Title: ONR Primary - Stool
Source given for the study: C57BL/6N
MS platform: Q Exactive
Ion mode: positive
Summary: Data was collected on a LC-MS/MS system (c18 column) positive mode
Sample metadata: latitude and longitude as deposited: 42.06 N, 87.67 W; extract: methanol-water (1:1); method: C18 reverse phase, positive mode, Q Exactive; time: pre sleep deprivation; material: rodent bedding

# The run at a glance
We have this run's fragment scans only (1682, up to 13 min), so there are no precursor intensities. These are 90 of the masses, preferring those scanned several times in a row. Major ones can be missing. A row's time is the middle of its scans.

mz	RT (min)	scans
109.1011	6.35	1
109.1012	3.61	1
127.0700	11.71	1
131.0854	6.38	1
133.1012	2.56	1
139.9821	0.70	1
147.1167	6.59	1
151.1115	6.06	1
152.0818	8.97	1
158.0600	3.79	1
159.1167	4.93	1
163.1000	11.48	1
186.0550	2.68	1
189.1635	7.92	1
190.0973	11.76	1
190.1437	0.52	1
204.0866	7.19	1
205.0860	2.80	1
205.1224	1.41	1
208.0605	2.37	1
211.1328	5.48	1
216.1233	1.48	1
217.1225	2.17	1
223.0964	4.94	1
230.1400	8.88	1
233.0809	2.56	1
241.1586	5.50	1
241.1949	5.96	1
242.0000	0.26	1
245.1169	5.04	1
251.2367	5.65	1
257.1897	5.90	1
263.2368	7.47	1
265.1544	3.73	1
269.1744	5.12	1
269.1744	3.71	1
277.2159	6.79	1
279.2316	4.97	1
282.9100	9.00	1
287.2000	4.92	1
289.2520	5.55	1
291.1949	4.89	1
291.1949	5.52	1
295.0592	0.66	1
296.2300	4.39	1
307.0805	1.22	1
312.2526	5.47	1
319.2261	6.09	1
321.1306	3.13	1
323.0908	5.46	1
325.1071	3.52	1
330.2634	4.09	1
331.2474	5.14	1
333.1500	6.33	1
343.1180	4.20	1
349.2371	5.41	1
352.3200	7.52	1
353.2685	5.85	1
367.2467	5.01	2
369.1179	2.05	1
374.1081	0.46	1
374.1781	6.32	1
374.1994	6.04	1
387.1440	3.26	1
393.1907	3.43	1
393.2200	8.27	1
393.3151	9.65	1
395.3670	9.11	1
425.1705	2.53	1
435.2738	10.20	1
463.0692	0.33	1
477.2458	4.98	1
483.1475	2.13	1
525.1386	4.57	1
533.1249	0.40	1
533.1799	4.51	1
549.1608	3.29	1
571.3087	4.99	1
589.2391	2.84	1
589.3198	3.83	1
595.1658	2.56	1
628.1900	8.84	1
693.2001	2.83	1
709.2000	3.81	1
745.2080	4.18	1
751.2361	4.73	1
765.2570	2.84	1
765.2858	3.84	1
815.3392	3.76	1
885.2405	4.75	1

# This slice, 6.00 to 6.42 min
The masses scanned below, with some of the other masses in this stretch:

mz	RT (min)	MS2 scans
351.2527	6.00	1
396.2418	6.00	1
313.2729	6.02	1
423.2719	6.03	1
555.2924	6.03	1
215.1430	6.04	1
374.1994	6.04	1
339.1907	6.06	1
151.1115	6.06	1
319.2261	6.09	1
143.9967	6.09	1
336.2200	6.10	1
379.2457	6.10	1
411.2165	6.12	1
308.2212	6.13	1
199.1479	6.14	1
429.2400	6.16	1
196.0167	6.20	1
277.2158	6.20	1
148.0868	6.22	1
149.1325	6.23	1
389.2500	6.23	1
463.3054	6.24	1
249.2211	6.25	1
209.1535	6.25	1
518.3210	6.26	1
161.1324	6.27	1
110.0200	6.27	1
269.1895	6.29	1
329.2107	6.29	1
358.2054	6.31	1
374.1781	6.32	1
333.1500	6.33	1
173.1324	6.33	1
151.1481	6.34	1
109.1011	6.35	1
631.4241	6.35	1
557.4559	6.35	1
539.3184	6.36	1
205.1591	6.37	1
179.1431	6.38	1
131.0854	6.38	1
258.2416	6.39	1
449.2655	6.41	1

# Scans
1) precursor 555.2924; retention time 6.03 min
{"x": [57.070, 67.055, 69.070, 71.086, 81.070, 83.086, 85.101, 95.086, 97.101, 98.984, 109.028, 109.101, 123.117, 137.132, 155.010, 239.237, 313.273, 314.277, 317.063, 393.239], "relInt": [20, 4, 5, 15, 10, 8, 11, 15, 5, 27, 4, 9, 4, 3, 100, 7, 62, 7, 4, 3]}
Probably LPI 16:0, C25H49O12P, as [M+H-H2O]+. Confidence 0.83.
Peak formulas, by exact mass:
- 57.070 C4H9+
- 69.070 C5H9+
- 71.086 C5H11+
- 81.070 C6H9+
- 83.086 C6H11+
- 85.101 C6H13+
- 95.086 C7H11+
- 97.101 C7H13+
- 98.984 H4O4P+
- 109.028 C6H5O2+
- 109.101 C8H13+
- 155.010 C3H8O5P+
- 239.237 C16H31O+
- 313.273 C19H37O3+
- 317.063 C9H18O10P+

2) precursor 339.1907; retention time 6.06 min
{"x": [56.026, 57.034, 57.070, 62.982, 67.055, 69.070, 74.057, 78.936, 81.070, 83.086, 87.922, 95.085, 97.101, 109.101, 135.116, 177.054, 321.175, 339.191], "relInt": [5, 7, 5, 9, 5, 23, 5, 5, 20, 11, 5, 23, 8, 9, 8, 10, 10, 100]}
Fragments with one fitting formula: 135.116 C10H15+, 109.101 C8H13+, 97.101 C7H13+, 95.085 C7H11+, 83.086 C6H11+, 81.070 C6H9+, 69.070 C5H9+, 67.055 C5H7+, 57.070 C4H9+, 57.034 C3H5O+. No confident formula. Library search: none.

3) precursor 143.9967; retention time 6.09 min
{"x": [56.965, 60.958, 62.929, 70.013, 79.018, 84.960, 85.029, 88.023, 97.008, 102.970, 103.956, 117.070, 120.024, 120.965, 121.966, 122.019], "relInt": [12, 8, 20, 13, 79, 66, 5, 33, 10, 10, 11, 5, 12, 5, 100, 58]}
Fragments with one fitting formula: 79.018 C5H3O+. No confident formula. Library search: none.

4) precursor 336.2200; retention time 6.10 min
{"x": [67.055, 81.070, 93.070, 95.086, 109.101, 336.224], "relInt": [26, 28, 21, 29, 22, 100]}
C16H34NO4S+ fits the precursor's mass; [M+H]+ of C16H33NO4S. Structure not assigned.
Peak formulas, by exact mass:
- 67.055 C5H7+
- 81.070 C6H9+
- 93.070 C7H9+
- 95.086 C7H11+
- 109.101 C8H13+
- 336.224 C16H34NO4S+ (precursor)

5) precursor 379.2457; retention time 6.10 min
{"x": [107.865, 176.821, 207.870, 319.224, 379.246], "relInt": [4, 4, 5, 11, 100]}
Tentative composition C20H36NaO5+.

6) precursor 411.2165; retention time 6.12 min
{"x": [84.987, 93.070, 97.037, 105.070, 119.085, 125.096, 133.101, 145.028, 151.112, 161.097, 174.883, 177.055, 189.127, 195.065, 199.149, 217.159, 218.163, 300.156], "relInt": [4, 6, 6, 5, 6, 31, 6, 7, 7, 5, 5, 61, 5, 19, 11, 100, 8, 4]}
Likely formula C25H30O5 ([M+H]+, ion C25H31O5+). Confidence 0.71.
Peak formulas, by exact mass:
- 93.070 C7H9+
- 105.070 C8H9+
- 119.085 C9H11+
- 125.096 C8H13O+
- 133.101 C10H13+
- 145.028 C9H5O2+
- 151.112 C10H15O+
- 161.097 C11H13O+
- 177.055 C10H9O3+
- 189.127 C13H17O+
- 195.065 C10H11O4+
- 199.149 C15H19+
- 217.159 C15H21O+

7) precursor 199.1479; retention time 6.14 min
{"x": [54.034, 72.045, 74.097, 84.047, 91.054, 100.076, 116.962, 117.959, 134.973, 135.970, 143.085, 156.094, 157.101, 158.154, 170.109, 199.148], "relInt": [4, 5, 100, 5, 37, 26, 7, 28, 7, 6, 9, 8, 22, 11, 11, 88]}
Tentative composition C15H19+.

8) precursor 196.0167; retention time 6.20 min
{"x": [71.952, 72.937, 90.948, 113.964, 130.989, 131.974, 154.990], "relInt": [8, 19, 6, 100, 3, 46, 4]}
Likely inorganic or metal-containing ion. Confidence 0.80.

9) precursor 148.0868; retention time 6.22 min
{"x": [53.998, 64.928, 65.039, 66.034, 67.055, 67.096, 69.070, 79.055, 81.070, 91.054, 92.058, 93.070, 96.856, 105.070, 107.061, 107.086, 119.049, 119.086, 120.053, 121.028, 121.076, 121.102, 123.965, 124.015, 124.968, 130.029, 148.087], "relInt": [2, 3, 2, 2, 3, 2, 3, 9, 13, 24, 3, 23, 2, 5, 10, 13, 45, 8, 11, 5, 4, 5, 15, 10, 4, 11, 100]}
Likely formula C8H9N3 ([M+H]+, ion C8H10N3+).

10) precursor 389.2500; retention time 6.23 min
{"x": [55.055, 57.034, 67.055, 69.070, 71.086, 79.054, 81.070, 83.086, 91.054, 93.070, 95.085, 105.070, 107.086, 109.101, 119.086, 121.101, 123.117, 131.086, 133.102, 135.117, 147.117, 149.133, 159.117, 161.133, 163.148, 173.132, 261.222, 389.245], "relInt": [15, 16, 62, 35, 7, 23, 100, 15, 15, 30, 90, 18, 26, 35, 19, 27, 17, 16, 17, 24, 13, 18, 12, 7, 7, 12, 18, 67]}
Fragments with one fitting formula: 173.132 C13H17+, 163.148 C12H19+, 161.133 C12H17+, 159.117 C12H15+, 149.133 C11H17+, 147.117 C11H15+, 135.117 C10H15+, 133.102 C10H13+, 131.086 C10H11+, 123.117 C9H15+, 121.101 C9H13+, 119.086 C9H11+, 109.101 C8H13+, 107.086 C8H11+, 105.070 C8H9+, 95.085 C7H11+, 93.070 C7H9+, 91.054 C7H7+, 83.086 C6H11+, 81.070 C6H9+, 79.054 C6H7+, 71.086 C5H11+, 69.070 C5H9+, 67.055 C5H7+, 57.034 C3H5O+. No confident formula. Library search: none.

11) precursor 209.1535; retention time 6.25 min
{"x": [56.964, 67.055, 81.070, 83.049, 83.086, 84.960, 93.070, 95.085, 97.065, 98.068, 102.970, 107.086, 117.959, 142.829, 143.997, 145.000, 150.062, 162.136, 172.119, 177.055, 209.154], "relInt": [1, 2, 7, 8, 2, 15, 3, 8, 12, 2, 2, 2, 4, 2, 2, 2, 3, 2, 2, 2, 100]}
Composition C13H21O2+; not identified further. Confidence 0.92.
Peak formulas, by exact mass:
- 67.055 C5H7+
- 81.070 C6H9+
- 83.049 C5H7O+
- 83.086 C6H11+
- 93.070 C7H9+
- 95.085 C7H11+
- 97.065 C6H9O+
- 107.086 C8H11+
- 209.154 C13H21O2+ (precursor)
Possible structures for C13H20O2 [M+H]+ (probability):
- CC(=O)C=CC12OC1(C)CCCC2(C)C 32%
- CC(=O)OC1=CC2CCCCC2(C)CC1 6%
- CC(=O)OC1=CCC2(C)CCCCC2C1 4%
- something else 58%

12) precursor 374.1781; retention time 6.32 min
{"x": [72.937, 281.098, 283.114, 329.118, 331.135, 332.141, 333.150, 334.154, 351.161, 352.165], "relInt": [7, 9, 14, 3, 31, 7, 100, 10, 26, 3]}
Likely metal adduct ion. Confidence 0.58.

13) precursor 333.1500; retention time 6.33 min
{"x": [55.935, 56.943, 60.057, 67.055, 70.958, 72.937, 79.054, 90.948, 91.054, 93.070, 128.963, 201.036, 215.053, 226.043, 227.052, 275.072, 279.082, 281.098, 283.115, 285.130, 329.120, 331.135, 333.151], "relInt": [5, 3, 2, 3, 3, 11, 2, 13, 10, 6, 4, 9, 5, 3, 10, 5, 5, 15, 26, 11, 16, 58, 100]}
Fragments with one fitting formula: 93.070 C7H9+, 91.054 C7H7+. Possible markers: 91.054 (benzyl or tropylium). No confident formula. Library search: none.

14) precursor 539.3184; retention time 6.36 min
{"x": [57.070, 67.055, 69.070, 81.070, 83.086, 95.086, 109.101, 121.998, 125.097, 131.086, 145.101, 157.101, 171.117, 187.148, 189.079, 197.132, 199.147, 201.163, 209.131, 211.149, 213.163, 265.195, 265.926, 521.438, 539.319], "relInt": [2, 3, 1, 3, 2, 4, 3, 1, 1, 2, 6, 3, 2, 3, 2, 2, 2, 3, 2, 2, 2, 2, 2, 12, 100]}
Fragments with one fitting formula: 171.117 C13H15+, 157.101 C12H13+, 145.101 C11H13+, 131.086 C10H11+, 125.097 C8H13O+, 109.101 C8H13+, 95.086 C7H11+, 83.086 C6H11+, 81.070 C6H9+, 69.070 C5H9+, 67.055 C5H7+, 57.070 C4H9+. No confident formula. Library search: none.

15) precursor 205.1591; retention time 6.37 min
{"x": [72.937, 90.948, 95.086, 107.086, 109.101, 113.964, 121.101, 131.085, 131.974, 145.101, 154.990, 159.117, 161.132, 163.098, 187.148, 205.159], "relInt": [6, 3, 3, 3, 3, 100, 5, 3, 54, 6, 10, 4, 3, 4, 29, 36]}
Composition C14H21O+; not identified further. Some main peaks are unassigned, so the spectrum may be mixed.

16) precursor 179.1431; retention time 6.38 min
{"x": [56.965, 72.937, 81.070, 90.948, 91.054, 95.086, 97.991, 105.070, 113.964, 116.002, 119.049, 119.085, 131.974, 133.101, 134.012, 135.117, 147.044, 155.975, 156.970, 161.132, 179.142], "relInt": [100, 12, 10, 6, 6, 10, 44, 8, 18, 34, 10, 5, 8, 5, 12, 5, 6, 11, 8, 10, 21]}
Composition C12H19O+; not identified further. This scan alone may not settle the call. Some main peaks are unassigned, so the spectrum may be mixed.

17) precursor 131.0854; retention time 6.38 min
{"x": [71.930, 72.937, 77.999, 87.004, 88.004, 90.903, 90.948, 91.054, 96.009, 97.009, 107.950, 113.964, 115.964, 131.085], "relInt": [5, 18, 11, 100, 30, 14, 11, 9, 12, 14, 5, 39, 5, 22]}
Tentative composition C10H11+. Some main peaks are unassigned, so the spectrum may be mixed.

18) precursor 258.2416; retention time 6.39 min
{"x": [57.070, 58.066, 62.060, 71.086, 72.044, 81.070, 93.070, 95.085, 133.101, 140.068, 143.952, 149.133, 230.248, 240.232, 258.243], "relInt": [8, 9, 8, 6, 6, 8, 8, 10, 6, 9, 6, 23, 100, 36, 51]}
Tentative composition C15H32NO2+. This scan alone may not settle the call. Confidence 0.69.
Peak formulas, by exact mass:
- 57.070 C4H9+
- 58.066 C3H8N+
- 62.060 C2H8NO+
- 71.086 C5H11+
- 72.044 C3H6NO+
- 81.070 C6H9+
- 93.070 C7H9+
- 95.085 C7H11+
- 133.101 C10H13+
- 230.248 C14H32NO+ loss of CO
- 240.232 C15H30NO+ loss of H2O
- 258.243 C15H32NO2+ (precursor)

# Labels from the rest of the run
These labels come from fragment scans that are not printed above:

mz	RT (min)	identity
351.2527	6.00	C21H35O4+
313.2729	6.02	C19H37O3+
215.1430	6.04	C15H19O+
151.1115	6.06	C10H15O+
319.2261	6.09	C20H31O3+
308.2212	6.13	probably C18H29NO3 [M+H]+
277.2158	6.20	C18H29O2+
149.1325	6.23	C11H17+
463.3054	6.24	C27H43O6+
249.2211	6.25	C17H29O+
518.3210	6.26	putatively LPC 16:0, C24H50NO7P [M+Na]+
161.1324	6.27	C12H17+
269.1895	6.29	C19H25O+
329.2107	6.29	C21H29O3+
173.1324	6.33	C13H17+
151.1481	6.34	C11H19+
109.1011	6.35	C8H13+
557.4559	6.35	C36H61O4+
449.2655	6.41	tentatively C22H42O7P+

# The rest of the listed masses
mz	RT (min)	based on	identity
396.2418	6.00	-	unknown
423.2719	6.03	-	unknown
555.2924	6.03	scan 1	likely LPI 16:0, C25H49O12P [M+H-H2O]+
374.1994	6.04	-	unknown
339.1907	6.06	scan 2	unknown
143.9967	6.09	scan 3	unknown
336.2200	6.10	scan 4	probably C16H33NO4S [M+H]+
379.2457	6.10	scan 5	tentatively C20H36NaO5+
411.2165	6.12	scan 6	probably C25H30O5 [M+H]+
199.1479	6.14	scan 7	tentatively C15H19+
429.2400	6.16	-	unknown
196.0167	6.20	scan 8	probably an inorganic or metal-containing ion
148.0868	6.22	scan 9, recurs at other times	probably C8H9N3 [M+H]+ (perhaps background, or a peak's tail)
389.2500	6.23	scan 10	unknown
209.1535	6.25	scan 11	C13H21O2+
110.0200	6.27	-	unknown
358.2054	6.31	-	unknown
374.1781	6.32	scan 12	probably a metal adduct ion
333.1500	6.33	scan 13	unknown
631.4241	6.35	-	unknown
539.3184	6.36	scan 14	unknown
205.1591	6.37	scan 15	probably C14H21O+ (the spectrum may be mixed)
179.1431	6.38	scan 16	probably C12H19O+ (the spectrum may be mixed)
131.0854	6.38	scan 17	tentatively C10H11+ (the spectrum may be mixed)
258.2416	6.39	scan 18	tentatively C15H32NO2+